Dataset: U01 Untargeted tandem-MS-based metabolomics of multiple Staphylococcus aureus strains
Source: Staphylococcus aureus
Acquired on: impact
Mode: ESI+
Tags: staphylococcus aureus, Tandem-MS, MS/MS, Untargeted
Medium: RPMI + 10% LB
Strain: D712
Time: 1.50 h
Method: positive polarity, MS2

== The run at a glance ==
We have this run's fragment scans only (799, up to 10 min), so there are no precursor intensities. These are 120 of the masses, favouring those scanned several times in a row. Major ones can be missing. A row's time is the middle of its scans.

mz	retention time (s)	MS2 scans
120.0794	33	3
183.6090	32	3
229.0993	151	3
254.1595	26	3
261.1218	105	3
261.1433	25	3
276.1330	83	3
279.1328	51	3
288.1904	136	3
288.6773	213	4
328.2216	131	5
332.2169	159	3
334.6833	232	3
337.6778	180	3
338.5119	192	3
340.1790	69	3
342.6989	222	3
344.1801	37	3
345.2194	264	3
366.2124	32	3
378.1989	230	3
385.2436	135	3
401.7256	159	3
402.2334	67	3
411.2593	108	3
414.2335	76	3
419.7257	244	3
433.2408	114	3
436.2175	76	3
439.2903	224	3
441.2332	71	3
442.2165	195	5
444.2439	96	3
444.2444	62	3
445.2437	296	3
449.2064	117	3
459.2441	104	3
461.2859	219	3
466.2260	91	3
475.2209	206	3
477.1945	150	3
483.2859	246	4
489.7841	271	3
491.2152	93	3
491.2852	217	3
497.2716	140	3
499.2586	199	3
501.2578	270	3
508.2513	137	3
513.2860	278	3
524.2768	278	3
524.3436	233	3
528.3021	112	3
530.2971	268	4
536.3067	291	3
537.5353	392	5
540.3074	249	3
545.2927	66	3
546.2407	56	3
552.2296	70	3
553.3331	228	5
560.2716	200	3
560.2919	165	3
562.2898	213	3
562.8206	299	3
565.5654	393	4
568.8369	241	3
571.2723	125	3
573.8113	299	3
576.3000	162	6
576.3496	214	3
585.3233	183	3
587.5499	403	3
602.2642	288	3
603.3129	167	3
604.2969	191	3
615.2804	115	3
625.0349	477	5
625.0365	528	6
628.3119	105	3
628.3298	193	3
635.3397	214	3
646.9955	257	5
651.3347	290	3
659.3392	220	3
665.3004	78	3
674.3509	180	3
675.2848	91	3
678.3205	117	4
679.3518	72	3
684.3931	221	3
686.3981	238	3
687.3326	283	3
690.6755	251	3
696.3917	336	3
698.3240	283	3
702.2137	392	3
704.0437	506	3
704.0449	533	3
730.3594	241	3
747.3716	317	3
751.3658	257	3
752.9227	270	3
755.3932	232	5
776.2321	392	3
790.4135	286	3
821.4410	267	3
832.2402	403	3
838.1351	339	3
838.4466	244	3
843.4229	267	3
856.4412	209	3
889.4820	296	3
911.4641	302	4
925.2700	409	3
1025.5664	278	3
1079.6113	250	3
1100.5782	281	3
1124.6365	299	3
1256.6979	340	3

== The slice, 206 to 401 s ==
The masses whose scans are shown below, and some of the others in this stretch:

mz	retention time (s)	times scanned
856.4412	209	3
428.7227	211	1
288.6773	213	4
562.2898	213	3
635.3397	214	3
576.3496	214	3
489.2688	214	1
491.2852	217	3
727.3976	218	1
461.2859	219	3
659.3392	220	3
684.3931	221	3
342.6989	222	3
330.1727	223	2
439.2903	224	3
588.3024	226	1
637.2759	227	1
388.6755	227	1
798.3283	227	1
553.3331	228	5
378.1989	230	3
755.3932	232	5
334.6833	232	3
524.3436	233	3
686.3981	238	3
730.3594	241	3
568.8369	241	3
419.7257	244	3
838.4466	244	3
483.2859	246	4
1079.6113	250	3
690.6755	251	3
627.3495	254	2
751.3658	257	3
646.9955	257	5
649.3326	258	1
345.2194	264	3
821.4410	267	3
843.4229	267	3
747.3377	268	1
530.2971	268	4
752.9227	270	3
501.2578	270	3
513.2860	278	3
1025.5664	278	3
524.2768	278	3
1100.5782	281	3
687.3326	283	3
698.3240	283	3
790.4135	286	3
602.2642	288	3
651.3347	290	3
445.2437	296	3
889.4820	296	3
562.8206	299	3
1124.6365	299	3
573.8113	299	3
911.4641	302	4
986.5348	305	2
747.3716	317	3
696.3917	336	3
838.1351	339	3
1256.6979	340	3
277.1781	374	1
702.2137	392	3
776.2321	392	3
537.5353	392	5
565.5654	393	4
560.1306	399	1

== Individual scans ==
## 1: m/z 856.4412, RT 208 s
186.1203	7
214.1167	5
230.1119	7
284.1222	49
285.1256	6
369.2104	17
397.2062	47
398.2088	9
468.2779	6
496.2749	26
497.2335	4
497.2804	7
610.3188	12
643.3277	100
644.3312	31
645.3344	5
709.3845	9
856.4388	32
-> C37H62N9O14+; most likely C37H61N9O14 as [M+H]+. No structure assigned. Confidence 0.85. Likely class: Carboxylic acids and derivatives.
Candidates for C37H61N9O14 [M+H]+, with the chance of each: CCC(C)C(NC(=O)C(CCC(=O)O)NC(=O)CNC(=O)C1CCCN1C(=O)C(NC(=O)C(N)CC(N)=O)C(C)C)C(=O)NC(C(=O)NC(CCC(=O)O)C(=O)O)C(C)C (in silico): 7%; CC(C)CC(NC(=O)C(CCC(=O)O)NC(=O)CNC(=O)C1CCCN1C(=O)C(NC(=O)C(N)CC(N)=O)C(C)C)C(=O)NC(C(=O)NC(CCC(=O)O)C(=O)O)C(C)C (in silico): 4%; something else: 89%

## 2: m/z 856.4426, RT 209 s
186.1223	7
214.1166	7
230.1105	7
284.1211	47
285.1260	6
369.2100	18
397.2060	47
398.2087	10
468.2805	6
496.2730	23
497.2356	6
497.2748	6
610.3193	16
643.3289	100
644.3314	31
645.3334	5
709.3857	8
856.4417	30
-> C37H62N9O14+; most likely C37H61N9O14 as [M+H]+. No structure assigned. Confidence 0.85.
Candidates for C37H61N9O14 [M+H]+, with the chance of each: CCC(C)C(NC(=O)C(CCC(=O)O)NC(=O)CNC(=O)C1CCCN1C(=O)C(NC(=O)C(N)CC(N)=O)C(C)C)C(=O)NC(C(=O)NC(CCC(=O)O)C(=O)O)C(C)C (in silico): 7%; CC(C)CC(NC(=O)C(CCC(=O)O)NC(=O)CNC(=O)C1CCCN1C(=O)C(NC(=O)C(N)CC(N)=O)C(C)C)C(=O)NC(C(=O)NC(CCC(=O)O)C(=O)O)C(C)C (in silico): 4%; something else: 89%
Peak assignments: 186.1223: C8H16N3O2+; 856.4417: C37H62N9O14+ precursor

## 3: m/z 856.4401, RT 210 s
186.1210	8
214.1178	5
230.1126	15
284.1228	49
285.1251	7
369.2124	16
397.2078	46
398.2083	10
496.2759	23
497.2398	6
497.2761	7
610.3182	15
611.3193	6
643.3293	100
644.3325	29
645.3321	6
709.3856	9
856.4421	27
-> C37H62N9O14+; most likely C37H61N9O14 as [M+H]+. No structure assigned. Confidence 0.85.
Candidates for C37H61N9O14 [M+H]+, with the chance of each: CCC(C)C(NC(=O)C(CCC(=O)O)NC(=O)CNC(=O)C1CCCN1C(=O)C(NC(=O)C(N)CC(N)=O)C(C)C)C(=O)NC(C(=O)NC(CCC(=O)O)C(=O)O)C(C)C (in silico): 7%; CC(C)CC(NC(=O)C(CCC(=O)O)NC(=O)CNC(=O)C1CCCN1C(=O)C(NC(=O)C(N)CC(N)=O)C(C)C)C(=O)NC(C(=O)NC(CCC(=O)O)C(=O)O)C(C)C (in silico): 4%; something else: 89%
Peak assignments: 214.1178: C9H16N3O3+; 856.4421: C37H62N9O14+ precursor

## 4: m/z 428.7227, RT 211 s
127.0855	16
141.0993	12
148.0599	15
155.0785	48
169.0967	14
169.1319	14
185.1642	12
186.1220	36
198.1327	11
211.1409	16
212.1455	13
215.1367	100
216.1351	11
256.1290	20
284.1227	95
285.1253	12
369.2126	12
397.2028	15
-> No annotation.

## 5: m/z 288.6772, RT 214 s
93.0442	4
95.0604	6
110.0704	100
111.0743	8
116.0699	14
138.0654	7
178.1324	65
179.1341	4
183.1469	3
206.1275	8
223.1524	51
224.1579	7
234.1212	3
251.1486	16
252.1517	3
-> Unassigned.

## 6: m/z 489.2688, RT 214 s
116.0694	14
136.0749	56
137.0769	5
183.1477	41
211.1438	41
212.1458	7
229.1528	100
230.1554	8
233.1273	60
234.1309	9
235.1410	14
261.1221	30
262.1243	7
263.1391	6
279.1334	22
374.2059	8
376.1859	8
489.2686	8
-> [M+H]+ of C25H36N4O6; a weak lead is CC(C)CC(N)C(=O)N1CCCC1C(=O)NC(Cc1ccc(O)cc1)C(=O)N1CCCC1C(=O)O or something close to it. Confidence 0.52.
Candidates for C25H36N4O6 [M+H]+, with the chance of each: CC(C)CC(N)C(=O)N1CCCC1C(=O)NC(Cc1ccc(O)cc1)C(=O)N1CCCC1C(=O)O: 11%; something else: 89%
Peak assignments: 116.0694: C5H10NO2+; 136.0749: C8H10NO+; 183.1477: C10H19N2O+; 211.1438: C11H19N2O2+; 229.1528: C11H21N2O3+; 233.1273: C13H17N2O2+; 261.1221: C14H17N2O3+; 263.1391: C14H19N2O3+; 279.1334: C14H19N2O4+; 374.2059: C20H28N3O4+; 489.2686: C25H37N4O6+ precursor

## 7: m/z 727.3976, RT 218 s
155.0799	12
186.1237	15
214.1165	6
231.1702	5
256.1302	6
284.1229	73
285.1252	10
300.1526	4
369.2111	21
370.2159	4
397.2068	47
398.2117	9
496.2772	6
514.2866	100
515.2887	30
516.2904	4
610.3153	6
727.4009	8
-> Tentative composition C32H55N8O11+. Confidence 0.88.
Peak assignments: 155.0799: C7H11N2O2+; 186.1237: C8H16N3O2+; 214.1165: C9H16N3O3+; 231.1702: C11H23N2O3+; 496.2772: C23H38N5O7+; 727.4009: C32H55N8O11+ precursor

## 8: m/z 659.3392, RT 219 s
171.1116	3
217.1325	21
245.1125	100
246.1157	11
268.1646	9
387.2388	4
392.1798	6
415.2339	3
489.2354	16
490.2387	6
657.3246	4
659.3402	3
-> Likely CC(NC(=O)C(N)C(C)C)C(=O)N1CCCC1C(=O)NC(Cc1ccccc1)C(=O)N1CCCC1C(=O)NC(CCC(=O)O)C(=O)O or a close isomer (C32H46N6O9, [M+H]+). Confidence 0.80. Likely class: Carboxylic acids and derivatives.
Peak assignments: 217.1325: C13H17N2O+; 268.1646: C13H22N3O3+; 392.1798: C19H26N3O6+; 659.3402: C32H47N6O9+ precursor

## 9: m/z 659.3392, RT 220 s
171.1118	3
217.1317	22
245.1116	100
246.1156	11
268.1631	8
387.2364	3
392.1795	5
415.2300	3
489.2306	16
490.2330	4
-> Likely CC(NC(=O)C(N)C(C)C)C(=O)N1CCCC1C(=O)NC(Cc1ccccc1)C(=O)N1CCCC1C(=O)NC(CCC(=O)O)C(=O)O or a close isomer (C32H46N6O9, [M+H]+). Confidence 0.80.
Peak assignments: 217.1317: C13H17N2O+; 268.1631: C13H22N3O3+; 392.1795: C19H26N3O6+

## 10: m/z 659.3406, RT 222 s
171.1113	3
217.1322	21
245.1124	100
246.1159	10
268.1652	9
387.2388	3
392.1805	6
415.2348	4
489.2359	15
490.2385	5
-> Likely CC(NC(=O)C(N)C(C)C)C(=O)N1CCCC1C(=O)NC(Cc1ccccc1)C(=O)N1CCCC1C(=O)NC(CCC(=O)O)C(=O)O or a close isomer (C32H46N6O9, [M+H]+). Confidence 0.80.
Peak assignments: 217.1322: C13H17N2O+; 268.1652: C13H22N3O3+

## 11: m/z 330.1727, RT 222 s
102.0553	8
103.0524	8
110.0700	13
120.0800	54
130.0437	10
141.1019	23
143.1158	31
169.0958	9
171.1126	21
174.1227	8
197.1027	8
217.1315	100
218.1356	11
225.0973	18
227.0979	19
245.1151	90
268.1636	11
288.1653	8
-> By mass alone: 120.0800 C8H10N+, 102.0553 C4H8NO2+. Possible markers: 120.0800 (phenylalanine immonium).

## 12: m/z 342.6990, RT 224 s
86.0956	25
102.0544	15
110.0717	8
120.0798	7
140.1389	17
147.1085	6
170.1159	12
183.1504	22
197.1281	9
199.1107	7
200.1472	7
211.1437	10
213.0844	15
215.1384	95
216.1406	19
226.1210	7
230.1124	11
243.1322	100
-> By mass alone: 102.0544 C4H8NO2+, 86.0956 C5H12N+. Possible markers: 86.0956 (leucine or isoleucine immonium).

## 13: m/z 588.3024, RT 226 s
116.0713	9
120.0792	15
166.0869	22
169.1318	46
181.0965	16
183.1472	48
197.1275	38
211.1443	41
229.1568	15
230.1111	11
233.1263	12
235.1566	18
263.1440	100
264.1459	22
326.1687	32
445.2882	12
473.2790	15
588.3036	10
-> [M+H]+ of C29H41N5O8; a weak lead is CC(C)C(NC(=O)C1CCCN1)C(=O)NC(CCC(=O)O)C(=O)N1CCCC1C(=O)NC(Cc1ccccc1)C(=O)O or something close to it. Confidence 0.50.
Candidates for C29H41N5O8 [M+H]+, with the chance of each: CC(C)C(NC(=O)C1CCCN1)C(=O)NC(CCC(=O)O)C(=O)N1CCCC1C(=O)NC(Cc1ccccc1)C(=O)O: 12%; something else: 88%
Peak assignments: 116.0713: C5H10NO2+; 120.0792: C8H10N+; 166.0869: C9H12NO2+; 169.1318: C9H17N2O+; 181.0965: C9H13N2O2+; 183.1472: C10H19N2O+; 197.1275: C10H17N2O2+; 211.1443: C11H19N2O2+; 229.1568: C16H21O+; 230.1111: C9H16N3O4+; 233.1263: C13H17N2O2+; 263.1440: C19H19O+; 326.1687: C15H24N3O5+; 588.3036: C29H42N5O8+ precursor

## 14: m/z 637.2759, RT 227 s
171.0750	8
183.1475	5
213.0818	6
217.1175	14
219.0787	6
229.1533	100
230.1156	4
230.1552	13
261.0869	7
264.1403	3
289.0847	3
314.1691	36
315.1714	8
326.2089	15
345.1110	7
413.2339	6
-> Tentative composition C26H45N4O12S+. Confidence 0.54.
Peak assignments: 171.0750: C7H11N2O3+; 183.1475: C10H19N2O+; 213.0818: C4H13N4O6+; 217.1175: C9H17N2O4+; 229.1533: C11H21N2O3+

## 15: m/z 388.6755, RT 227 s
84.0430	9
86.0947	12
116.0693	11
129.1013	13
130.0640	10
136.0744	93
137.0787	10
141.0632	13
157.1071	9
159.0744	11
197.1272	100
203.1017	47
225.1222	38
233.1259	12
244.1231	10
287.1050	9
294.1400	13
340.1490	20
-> By mass alone: 116.0693 C5H10NO2+, 86.0947 C5H12N+.

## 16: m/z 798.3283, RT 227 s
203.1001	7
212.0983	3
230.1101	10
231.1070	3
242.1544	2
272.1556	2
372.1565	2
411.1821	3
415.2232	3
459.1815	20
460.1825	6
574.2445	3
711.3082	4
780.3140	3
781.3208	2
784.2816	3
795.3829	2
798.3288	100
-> C35H49N7NaO13+; most likely C35H49N7O13 as [M+Na]+. No structure assigned. This ion alone may not settle the call. Confidence 0.88.
Peak assignments: 780.3140: C35H47N7NaO12+ (loss of H2O); 798.3288: C35H49N7NaO13+ precursor

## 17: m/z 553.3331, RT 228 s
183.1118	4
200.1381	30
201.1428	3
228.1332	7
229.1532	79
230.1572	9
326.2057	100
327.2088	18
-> [M+H]+ of C26H44N6O7; a weak lead is CCC(C)C(NC(=O)C(N)CC(N)=O)C(=O)N1CCCC1C(=O)N1CCCC1C(=O)NC(CC(C)C)C(=O)O or something close to it. Confidence 0.52.
Peak assignments: 200.1381: C9H18N3O2+; 228.1332: C10H18N3O3+; 229.1532: C11H21N2O3+; 326.2057: C16H28N3O4+

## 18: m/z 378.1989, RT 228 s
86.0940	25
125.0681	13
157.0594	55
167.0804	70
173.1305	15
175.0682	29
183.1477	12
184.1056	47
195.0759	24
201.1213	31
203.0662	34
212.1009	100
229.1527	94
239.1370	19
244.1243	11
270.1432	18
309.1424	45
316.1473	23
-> Reads as magnesium adduct ion (MgC18H30N2O5+). Confidence 0.60.

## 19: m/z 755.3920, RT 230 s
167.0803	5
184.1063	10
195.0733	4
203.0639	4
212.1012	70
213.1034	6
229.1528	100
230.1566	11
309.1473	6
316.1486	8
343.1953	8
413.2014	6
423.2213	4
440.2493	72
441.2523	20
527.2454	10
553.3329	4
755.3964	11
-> C33H55N8O12+; most likely C33H54N8O12 as [M+H]+. No structure assigned. Confidence 0.86.
Peak assignments: 167.0803: C8H11N2O2+; 184.1063: C8H14N3O2+; 212.1012: C9H14N3O3+; 309.1473: C20H21O3+; 755.3964: C33H55N8O12+ precursor

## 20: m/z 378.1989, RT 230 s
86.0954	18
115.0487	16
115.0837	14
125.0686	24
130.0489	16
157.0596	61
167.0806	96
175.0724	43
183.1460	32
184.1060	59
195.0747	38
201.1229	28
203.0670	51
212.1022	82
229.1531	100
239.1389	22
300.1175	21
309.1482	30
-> Reads as magnesium adduct ion (MgC18H30N2O5+). Confidence 0.60.

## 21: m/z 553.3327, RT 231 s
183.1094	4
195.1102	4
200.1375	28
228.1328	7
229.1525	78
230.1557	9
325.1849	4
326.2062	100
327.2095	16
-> [M+H]+ of C26H44N6O7; a weak lead is CCC(C)C(NC(=O)C(N)CC(N)=O)C(=O)N1CCCC1C(=O)N1CCCC1C(=O)NC(CC(C)C)C(=O)O or something close to it. Confidence 0.52.
Peak assignments: 200.1375: C9H18N3O2+; 228.1328: C10H18N3O3+; 229.1525: C11H21N2O3+; 326.2062: C16H28N3O4+

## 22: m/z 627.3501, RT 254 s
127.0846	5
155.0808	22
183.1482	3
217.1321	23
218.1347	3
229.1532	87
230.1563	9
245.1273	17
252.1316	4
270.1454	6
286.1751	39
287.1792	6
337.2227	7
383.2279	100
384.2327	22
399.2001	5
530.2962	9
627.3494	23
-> Likely Isoleucine, L-prolyl-phenylalanyl-prolylglycyl-prolyl-, CCC(C)C(NC(=O)C1CCCN1C(=O)CNC(=O)C1CCCN1C(=O)C(Cc1ccccc1)NC(=O)C1CCCN1)C(=O)O or a close isomer (C32H46N6O7, [M+H]+). Confidence 0.71.
Peak assignments: 155.0808: C7H11N2O2+; 217.1321: C13H17N2O+; 229.1532: C11H21N2O3+; 245.1273: C14H17N2O2+; 286.1751: C13H24N3O4+; 530.2962: C27H40N5O6+ (loss of C5H7NO); 627.3494: C32H47N6O7+ precursor

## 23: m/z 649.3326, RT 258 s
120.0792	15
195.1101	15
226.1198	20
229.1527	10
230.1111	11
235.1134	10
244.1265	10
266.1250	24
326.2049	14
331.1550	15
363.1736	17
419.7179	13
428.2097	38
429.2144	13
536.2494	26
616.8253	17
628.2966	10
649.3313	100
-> Elutes with scan 22, and together they fit one molecule, C32H46N6O7, as [M+H]+ there and [M+Na]+ here. [M+Na]+ of C32H46N6O7; a weak lead is Isoleucine, L-prolyl-phenylalanyl-prolylglycyl-prolyl-, CCC(C)C(NC(=O)C1CCCN1C(=O)CNC(=O)C1CCCN1C(=O)C(Cc1ccccc1)NC(=O)C1CCCN1)C(=O)O or something close to it. This ion alone may not settle the call. Confidence 0.62.

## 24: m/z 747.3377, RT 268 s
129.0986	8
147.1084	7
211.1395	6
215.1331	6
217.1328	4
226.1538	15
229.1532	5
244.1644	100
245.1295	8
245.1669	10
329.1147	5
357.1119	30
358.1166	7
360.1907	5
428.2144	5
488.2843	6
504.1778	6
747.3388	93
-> C38H45F2N8O6+ fits the precursor's mass; [M+H]+ of C38H44F2N8O6. Structure not assigned.
Peak assignments: 215.1331: C11H17F2N2+; 244.1644: C11H22N3O3+; 747.3388: C38H45F2N8O6+ precursor

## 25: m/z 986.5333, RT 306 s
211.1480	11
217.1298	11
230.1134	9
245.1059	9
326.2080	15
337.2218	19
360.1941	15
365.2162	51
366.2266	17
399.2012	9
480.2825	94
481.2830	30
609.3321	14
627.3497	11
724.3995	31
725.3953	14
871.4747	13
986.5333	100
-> C51H72N9O11+; most likely C51H71N9O11 as [M+H]+. No structure assigned. Confidence 0.93.
Candidates for C51H71N9O11 [M+H]+, with the chance of each: CCC(C)C(NC(=O)C1CCCN1C(=O)CNC(=O)C1CCCN1C(=O)C(Cc1ccccc1)NC(=O)C1CCCN1C(=O)C(Cc1ccc(O)cc1)NC(=O)C(N)C(C)C)C(=O)N1CCCC1C(=O)O: 52%; CC(C)CC(NC(=O)C1CCCN1C(=O)CNC(=O)C1CCCN1C(=O)C(Cc1ccccc1)NC(=O)C1CCCN1C(=O)C(Cc1ccc(O)cc1)NC(=O)C(N)C(C)C)C(=O)N1CCCC1C(=O)O (in silico): 3%; something else: 45%
Peak assignments: 211.1480: C16H19+; 986.5333: C51H72N9O11+ precursor

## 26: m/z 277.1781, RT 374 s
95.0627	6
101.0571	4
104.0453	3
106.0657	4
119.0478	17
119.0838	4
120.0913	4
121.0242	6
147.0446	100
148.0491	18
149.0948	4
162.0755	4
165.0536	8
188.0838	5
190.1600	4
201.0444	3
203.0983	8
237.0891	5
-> Ranked ion formulas (unconfirmed): C17H25O3+, score 0.47.

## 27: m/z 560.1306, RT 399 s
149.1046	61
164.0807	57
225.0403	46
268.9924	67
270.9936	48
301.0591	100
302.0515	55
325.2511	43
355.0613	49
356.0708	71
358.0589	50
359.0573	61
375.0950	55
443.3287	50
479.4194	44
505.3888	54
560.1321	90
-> Tentative composition C28H22F4NO7+. Confidence 0.63.
Peak assignments: 225.0403: C7H10FO7+; 560.1321: C28H22F4NO7+ precursor

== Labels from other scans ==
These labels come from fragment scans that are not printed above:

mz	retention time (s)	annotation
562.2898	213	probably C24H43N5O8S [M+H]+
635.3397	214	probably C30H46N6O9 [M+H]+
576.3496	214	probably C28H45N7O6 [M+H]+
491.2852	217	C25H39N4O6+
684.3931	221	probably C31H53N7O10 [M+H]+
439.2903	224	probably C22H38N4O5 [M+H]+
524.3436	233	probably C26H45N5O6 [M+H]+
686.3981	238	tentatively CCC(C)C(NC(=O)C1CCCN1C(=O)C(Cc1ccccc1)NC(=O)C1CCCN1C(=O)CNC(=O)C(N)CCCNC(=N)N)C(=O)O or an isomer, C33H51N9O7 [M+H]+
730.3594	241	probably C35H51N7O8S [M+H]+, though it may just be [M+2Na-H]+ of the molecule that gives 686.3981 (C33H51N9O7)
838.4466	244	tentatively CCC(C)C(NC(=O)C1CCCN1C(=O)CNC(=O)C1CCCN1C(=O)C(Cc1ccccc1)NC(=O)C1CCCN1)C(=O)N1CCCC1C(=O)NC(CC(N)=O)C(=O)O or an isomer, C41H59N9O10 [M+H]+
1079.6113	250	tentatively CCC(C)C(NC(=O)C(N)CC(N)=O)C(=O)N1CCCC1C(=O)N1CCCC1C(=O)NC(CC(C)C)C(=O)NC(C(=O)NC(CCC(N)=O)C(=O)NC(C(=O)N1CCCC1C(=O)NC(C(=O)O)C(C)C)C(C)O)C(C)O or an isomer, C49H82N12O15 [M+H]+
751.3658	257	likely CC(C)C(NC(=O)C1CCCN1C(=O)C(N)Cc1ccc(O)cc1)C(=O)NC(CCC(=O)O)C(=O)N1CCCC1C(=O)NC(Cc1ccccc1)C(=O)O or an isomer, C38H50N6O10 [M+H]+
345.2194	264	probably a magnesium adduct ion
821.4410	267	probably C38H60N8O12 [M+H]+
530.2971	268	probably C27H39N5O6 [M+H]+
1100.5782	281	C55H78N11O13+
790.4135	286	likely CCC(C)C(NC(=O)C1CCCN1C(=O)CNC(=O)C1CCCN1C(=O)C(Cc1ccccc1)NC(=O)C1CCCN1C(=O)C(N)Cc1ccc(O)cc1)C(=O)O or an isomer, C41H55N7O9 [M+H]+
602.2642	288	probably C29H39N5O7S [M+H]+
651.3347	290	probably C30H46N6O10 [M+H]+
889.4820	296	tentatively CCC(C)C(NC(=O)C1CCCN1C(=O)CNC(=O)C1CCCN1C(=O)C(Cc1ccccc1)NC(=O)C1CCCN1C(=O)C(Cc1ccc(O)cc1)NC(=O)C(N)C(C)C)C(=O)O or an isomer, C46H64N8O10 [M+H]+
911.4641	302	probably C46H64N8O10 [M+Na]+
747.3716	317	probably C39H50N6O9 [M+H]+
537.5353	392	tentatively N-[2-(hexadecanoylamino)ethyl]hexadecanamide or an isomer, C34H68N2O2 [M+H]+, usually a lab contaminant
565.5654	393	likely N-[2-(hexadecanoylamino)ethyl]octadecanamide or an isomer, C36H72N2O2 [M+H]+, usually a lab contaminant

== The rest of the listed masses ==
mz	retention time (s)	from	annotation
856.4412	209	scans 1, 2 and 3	probably C37H61N9O14 [M+H]+
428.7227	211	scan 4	not assigned
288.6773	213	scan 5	not assigned
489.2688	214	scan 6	tentatively CC(C)CC(N)C(=O)N1CCCC1C(=O)NC(Cc1ccc(O)cc1)C(=O)N1CCCC1C(=O)O or an isomer, C25H36N4O6 [M+H]+
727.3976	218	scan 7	tentatively C32H55N8O11+
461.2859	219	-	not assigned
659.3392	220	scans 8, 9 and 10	likely CC(NC(=O)C(N)C(C)C)C(=O)N1CCCC1C(=O)NC(Cc1ccccc1)C(=O)N1CCCC1C(=O)NC(CCC(=O)O)C(=O)O or an isomer, C32H46N6O9 [M+H]+
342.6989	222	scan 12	not assigned
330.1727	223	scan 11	not assigned
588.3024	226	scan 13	tentatively CC(C)C(NC(=O)C1CCCN1)C(=O)NC(CCC(=O)O)C(=O)N1CCCC1C(=O)NC(Cc1ccccc1)C(=O)O or an isomer, C29H41N5O8 [M+H]+
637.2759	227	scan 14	tentatively C26H45N4O12S+
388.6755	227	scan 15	not assigned
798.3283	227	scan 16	probably C35H49N7O13 [M+Na]+
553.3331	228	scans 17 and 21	tentatively CCC(C)C(NC(=O)C(N)CC(N)=O)C(=O)N1CCCC1C(=O)N1CCCC1C(=O)NC(CC(C)C)C(=O)O or an isomer, C26H44N6O7 [M+H]+
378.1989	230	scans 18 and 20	probably a magnesium adduct ion
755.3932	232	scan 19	probably C33H54N8O12 [M+H]+
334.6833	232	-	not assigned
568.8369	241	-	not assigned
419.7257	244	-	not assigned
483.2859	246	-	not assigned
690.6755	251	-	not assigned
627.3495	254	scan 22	likely Isoleucine, L-prolyl-phenylalanyl-prolylglycyl-prolyl- or an isomer, C32H46N6O7 [M+H]+
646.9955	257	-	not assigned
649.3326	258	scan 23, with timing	probably [M+Na]+ of the molecule that gives 627.3495 (C32H46N6O7)
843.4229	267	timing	probably [M+Na]+ of the molecule that gives 821.4410 (C38H60N8O12)
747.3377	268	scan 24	probably C38H44F2N8O6 [M+H]+
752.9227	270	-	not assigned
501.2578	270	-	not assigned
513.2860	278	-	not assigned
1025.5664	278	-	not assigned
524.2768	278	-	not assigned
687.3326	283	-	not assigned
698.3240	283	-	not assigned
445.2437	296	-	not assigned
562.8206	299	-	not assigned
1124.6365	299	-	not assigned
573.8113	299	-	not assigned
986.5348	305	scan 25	probably C51H71N9O11 [M+H]+
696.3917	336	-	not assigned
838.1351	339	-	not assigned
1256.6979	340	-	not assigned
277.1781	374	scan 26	not assigned
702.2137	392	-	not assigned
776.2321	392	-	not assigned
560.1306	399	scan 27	tentatively C28H22F4NO7+

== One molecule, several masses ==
- At 254 s, 2 masses probably come from one molecule, likely Isoleucine, L-prolyl-phenylalanyl-prolylglycyl-prolyl- or an isomer (C32H46N6O7): 627.3495 [M+H]+ and 649.3326 [M+Na]+.
- At 267 s, 2 masses probably come from one molecule, C38H60N8O12: 821.4410 [M+H]+ and 843.4229 [M+Na]+.